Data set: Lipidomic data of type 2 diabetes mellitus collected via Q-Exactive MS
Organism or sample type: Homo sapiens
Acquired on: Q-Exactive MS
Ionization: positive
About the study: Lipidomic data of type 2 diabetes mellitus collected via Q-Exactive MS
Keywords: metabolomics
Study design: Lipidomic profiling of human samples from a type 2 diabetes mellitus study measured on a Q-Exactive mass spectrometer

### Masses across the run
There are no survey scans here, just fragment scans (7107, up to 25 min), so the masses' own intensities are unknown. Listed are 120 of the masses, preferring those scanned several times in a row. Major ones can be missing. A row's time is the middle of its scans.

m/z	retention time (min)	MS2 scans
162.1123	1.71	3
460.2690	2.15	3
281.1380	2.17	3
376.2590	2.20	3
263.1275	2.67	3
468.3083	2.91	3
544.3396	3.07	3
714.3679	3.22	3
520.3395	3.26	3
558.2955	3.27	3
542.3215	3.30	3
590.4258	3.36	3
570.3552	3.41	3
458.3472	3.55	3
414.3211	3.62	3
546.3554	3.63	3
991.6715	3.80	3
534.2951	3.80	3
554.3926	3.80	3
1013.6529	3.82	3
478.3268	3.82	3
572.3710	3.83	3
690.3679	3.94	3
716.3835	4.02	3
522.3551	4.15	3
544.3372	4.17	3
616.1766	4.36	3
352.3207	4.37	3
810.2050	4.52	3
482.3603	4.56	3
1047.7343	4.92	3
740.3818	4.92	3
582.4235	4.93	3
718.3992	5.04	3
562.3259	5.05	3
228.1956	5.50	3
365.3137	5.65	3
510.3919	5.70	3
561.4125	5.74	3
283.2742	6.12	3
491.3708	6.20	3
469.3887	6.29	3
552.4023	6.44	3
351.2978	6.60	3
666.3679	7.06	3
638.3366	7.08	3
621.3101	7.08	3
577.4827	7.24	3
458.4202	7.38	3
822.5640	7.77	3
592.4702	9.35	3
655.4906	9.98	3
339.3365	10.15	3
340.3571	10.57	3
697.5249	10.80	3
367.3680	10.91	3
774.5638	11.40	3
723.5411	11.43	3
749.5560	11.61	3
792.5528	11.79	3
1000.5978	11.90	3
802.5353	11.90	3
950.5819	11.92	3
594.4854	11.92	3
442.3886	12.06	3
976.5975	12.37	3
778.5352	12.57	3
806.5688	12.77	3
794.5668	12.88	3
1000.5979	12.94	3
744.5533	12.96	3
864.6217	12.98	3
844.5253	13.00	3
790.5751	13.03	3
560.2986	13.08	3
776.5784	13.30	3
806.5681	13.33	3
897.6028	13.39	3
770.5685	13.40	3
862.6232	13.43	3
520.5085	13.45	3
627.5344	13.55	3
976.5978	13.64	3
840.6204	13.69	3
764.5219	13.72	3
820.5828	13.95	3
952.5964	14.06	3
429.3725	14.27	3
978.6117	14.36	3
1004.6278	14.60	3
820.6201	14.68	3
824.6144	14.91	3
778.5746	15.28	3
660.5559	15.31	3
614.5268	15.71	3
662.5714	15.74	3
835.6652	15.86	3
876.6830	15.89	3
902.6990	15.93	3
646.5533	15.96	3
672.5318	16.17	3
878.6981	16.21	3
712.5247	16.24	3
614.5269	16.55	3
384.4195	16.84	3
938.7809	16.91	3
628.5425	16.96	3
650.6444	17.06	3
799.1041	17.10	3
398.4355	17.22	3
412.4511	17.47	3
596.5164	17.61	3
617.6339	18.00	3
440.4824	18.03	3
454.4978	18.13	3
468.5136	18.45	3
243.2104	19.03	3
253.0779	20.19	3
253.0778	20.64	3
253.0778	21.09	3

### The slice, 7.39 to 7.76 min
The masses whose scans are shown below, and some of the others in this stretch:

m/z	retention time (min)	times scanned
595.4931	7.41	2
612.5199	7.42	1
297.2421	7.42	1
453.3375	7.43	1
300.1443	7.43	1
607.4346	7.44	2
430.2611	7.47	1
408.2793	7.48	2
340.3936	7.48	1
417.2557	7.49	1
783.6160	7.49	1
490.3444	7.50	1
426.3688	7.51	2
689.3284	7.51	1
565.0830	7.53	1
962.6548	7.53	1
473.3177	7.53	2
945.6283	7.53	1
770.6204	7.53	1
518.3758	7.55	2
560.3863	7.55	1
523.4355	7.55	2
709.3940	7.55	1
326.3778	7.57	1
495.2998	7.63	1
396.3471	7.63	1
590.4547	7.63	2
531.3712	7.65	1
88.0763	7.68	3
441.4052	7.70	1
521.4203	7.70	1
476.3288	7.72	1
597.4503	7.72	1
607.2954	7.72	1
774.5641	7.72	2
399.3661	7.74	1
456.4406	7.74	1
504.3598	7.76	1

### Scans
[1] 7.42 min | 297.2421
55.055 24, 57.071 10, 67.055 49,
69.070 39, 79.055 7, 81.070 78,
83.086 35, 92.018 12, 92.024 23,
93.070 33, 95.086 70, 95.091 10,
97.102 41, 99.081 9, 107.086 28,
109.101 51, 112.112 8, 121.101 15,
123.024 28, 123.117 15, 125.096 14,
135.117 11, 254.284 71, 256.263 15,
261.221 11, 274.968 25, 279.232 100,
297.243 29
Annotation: The ion is C18H33O3+.
Fragment ions: m/z 55.055 C4H7+; m/z 57.071 C4H9+; m/z 67.055 C5H7+; m/z 69.070 C5H9+; m/z 79.055 C6H7+; m/z 81.070 C6H9+; m/z 83.086 C6H11+; m/z 93.070 C7H9+; m/z 95.086 C7H11+; m/z 97.102 C7H13+; m/z 99.081 C6H11O+; m/z 107.086 C8H11+; m/z 109.101 C8H13+; m/z 121.101 C9H13+; m/z 123.117 C9H15+; m/z 125.096 C8H13O+; m/z 135.117 C10H15+; m/z 279.232 C18H31O2+ loss of H2O; m/z 297.243 C18H33O3+ precursor

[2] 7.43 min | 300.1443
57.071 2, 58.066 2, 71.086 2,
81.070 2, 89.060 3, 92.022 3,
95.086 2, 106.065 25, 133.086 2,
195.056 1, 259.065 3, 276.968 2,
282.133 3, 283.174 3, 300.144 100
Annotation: Formula candidates: C14H22NO6+, score 0.90. If right, neutral C14H21NO6, [M+H]+. Under C14H22NO6+: fragments: 133.086 C6H13O3+, 106.065 C7H8N+, 95.086 C7H11+, 89.060 C4H9O2+, 81.070 C6H9+, 71.086 C5H11+, 58.066 C3H8N+, 57.071 C4H9+.

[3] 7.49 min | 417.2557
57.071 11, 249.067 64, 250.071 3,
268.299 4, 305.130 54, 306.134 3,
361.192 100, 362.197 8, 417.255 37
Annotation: Likely formula C25H37O3P ([M+H]+, ion C25H38O3P+).

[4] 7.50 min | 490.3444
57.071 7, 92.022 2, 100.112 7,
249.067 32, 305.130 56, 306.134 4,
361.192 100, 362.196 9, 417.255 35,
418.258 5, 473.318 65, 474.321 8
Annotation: Tentative composition C29H49NO3P+. A better scan would help confirm this.

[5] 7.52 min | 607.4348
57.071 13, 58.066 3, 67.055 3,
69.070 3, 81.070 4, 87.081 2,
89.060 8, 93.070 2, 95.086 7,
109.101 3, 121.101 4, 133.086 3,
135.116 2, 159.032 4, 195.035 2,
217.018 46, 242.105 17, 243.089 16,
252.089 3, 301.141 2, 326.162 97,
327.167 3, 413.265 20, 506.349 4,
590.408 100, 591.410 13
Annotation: By mass alone: 95.086 C7H11+, 89.060 C4H9O2+.

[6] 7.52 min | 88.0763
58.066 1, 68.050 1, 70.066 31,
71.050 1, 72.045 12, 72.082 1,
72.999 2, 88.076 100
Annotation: Likely formula C4H9NO ([M+H]+, ion C4H10NO+).
Fragment ions: m/z 70.066 C4H8N+ loss of H2O; m/z 72.045 C3H6NO+ loss of CH4; m/z 88.076 C4H10NO+ precursor

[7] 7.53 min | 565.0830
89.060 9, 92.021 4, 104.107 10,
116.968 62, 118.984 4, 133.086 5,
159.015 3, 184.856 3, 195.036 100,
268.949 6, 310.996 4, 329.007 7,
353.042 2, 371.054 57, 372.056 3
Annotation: By mass alone: 104.107 C5H14NO+, 89.060 C4H9O2+.

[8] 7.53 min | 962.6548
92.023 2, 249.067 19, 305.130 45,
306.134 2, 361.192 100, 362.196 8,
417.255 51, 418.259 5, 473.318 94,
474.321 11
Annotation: Tentative composition C58H94NO6P2+. Class: Benzene and substituted derivatives. This ion alone may not settle the call.
Fragment ions: m/z 361.192 C14H35O6P2+; m/z 417.255 C18H43O6P2+; m/z 473.318 C22H51O6P2+

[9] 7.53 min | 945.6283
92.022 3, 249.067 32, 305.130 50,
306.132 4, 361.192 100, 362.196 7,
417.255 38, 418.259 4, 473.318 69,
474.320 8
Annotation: Tentative composition C58H91O6P2+. This ion alone may not settle the call.
Fragment ions: m/z 361.192 C14H35O6P2+; m/z 417.255 C18H43O6P2+; m/z 473.318 C22H51O6P2+

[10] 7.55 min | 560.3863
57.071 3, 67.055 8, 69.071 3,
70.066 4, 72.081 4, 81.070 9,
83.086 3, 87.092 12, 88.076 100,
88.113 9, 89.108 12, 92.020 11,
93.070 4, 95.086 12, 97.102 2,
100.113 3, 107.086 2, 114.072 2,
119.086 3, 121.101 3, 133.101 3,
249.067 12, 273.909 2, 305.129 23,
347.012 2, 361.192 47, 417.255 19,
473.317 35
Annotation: By mass alone: 95.086 C7H11+, 89.108 C4H13N2+, 88.113 C5H14N+, 88.076 C4H10NO+, 87.092 C4H11N2+, 81.070 C6H9+, 67.055 C5H7+.

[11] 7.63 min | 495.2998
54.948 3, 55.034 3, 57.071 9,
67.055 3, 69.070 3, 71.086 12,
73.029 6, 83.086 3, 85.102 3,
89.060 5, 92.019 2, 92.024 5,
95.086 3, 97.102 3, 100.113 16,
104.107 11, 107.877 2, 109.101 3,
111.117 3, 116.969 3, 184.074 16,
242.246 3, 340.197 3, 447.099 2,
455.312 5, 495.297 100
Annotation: By mass alone: 111.117 C8H15+, 109.101 C8H13+, 104.107 C5H14NO+, 100.113 C6H14N+, 97.102 C7H13+, 95.086 C7H11+, 89.060 C4H9O2+, 85.102 C6H13+, 83.086 C6H11+, 73.029 C3H5O2+, 71.086 C5H11+, 69.070 C5H9+, 67.055 C5H7+. Possible markers: 104.107 (choline), 89.060 (polyethylene glycol unit).

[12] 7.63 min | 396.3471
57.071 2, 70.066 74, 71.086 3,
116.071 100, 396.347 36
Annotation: Likely formula C24H45NO3 ([M+H]+, ion C24H46NO3+).
Structure candidates for C24H45NO3 [M+H]+, most likely first: 1-nonadecanoylpyrrolidine-2-carboxylic acid, CCCCCCCCCCCCCCCCCCC(=O)N1CCCC1C(=O)O (in silico) (0.21); not listed (0.79)
Fragment ions: m/z 70.066 C4H8N+; m/z 116.071 C5H10NO2+; m/z 396.347 C24H46NO3+ precursor

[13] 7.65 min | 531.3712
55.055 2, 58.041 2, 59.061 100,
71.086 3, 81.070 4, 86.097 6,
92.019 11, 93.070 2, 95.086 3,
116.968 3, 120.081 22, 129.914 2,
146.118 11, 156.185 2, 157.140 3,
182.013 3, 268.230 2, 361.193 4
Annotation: Tentative composition C31H52N2O3P+. This ion alone may not settle the call.
Fragment ions: m/z 59.061 C2H7N2+; m/z 86.097 C5H12N+; m/z 120.081 C8H10N+

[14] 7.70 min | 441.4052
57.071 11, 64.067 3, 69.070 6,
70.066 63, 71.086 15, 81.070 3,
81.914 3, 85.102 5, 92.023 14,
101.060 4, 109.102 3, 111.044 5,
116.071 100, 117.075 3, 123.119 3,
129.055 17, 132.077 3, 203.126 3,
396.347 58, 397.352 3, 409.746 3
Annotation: Formula candidates: C26H53N2O3+, score 0.62. If right, neutral C26H52N2O3, [M+H]+. Under C26H53N2O3+: fragments: 396.347 C24H46NO3+, 129.055 C6H9O3+, 116.071 C5H10NO2+, 111.044 C6H7O2+, 101.060 C5H9O2+, 85.102 C6H13+, 71.086 C5H11+, 70.066 C4H8N+, 69.070 C5H9+, 57.071 C4H9+.

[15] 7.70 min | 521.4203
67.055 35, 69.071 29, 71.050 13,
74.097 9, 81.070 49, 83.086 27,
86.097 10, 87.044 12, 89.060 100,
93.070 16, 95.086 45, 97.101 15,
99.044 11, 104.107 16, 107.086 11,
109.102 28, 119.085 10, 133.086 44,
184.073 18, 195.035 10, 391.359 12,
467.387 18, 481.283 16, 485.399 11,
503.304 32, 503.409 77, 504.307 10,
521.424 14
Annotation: By mass alone: 133.086 C6H13O3+, 119.085 C9H11+, 109.102 C8H13+, 107.086 C8H11+, 104.107 C5H14NO+, 99.044 C5H7O2+, 97.101 C7H13+, 95.086 C7H11+, 93.070 C7H9+, 89.060 C4H9O2+, 87.044 C4H7O2+, 86.097 C5H12N+, 83.086 C6H11+, 81.070 C6H9+, 74.097 C4H12N+, 71.050 C4H7O+, 69.071 C5H9+, 67.055 C5H7+. Possible markers: 133.086 (polyethylene glycol unit), 104.107 (choline), 89.060 (polyethylene glycol unit).

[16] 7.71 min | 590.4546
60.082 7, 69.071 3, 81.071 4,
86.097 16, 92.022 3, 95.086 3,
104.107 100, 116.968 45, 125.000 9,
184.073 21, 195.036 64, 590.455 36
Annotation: Likely formula C32H64NO6P ([M+H]+, ion C32H65NO6P+). Class: Glycerophospholipids.
Fragment ions: m/z 60.082 C3H10N+; m/z 86.097 C5H12N+; m/z 104.107 C5H14NO+; m/z 125.000 C2H6O4P+; m/z 184.073 C5H15NO4P+; m/z 590.455 C32H65NO6P+ precursor

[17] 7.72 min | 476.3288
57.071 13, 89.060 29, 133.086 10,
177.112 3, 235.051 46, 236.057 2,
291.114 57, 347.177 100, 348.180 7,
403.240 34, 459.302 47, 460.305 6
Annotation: Tentative composition C28H47NO3P+.

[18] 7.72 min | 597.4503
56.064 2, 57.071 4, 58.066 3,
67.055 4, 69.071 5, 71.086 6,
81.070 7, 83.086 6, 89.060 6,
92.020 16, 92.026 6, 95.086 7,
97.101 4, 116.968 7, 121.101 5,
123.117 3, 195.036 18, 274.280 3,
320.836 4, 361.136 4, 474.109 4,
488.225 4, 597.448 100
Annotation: Tentative composition C36H62NaO5+. This ion alone may not settle the call.
Fragment ions: m/z 57.071 C4H9+; m/z 67.055 C5H7+; m/z 69.071 C5H9+; m/z 71.086 C5H11+; m/z 81.070 C6H9+; m/z 83.086 C6H11+; m/z 92.026 C6H4O+•; m/z 95.086 C7H11+; m/z 97.101 C7H13+; m/z 121.101 C9H13+; m/z 123.117 C9H15+; m/z 597.448 C36H62NaO5+ precursor

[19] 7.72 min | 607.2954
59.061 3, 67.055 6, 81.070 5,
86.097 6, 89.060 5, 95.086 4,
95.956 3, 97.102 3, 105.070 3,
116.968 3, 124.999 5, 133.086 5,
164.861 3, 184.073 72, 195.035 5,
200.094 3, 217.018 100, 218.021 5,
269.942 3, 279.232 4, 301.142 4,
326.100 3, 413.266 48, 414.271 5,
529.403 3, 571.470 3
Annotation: By mass alone: 133.086 C6H13O3+, 89.060 C4H9O2+, 86.097 C5H12N+, 81.070 C6H9+, 67.055 C5H7+.

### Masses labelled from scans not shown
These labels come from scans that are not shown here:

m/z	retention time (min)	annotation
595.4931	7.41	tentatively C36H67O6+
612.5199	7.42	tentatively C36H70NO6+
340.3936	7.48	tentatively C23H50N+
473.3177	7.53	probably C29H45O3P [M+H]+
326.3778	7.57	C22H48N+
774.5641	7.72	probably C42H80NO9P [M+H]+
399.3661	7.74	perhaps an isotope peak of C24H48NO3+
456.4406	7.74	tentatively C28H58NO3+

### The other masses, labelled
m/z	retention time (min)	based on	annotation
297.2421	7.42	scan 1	C18H33O3+
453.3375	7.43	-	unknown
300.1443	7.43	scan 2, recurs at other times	unknown (perhaps background, or a peak's tail)
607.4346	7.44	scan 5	unknown
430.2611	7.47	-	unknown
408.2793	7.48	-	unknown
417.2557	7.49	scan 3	probably C25H37O3P [M+H]+
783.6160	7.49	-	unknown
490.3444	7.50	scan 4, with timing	probably [M+NH4]+ of the molecule that gives 473.3177 (C29H45O3P)
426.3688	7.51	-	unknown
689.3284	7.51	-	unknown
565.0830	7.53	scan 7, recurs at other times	unknown (perhaps background, or a peak's tail)
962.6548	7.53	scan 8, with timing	probably [2M+NH4]+ of the molecule that gives 473.3177 (C29H45O3P)
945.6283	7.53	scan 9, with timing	probably [2M+H]+ of the molecule that gives 473.3177 (C29H45O3P)
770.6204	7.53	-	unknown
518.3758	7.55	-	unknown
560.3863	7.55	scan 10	unknown
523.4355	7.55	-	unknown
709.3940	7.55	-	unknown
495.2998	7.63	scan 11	unknown
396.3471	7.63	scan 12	probably C24H45NO3 [M+H]+
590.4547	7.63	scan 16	probably C32H64NO6P [M+H]+
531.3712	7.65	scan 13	tentatively C31H52N2O3P+
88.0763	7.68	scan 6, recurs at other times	probably C4H9NO [M+H]+ (perhaps background, or a peak's tail)
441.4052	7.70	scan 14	unknown
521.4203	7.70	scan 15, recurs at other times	unknown (perhaps background, or a peak's tail)
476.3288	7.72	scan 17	tentatively C28H47NO3P+
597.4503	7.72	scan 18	tentatively C36H62NaO5+
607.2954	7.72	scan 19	unknown
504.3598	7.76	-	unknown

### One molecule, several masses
- At 7.53 min, 4 masses probably come from one molecule, C29H45O3P: 473.3177 [M+H]+, 490.3444 [M+NH4]+, 945.6283 [2M+H]+ and 962.6548 [2M+NH4]+.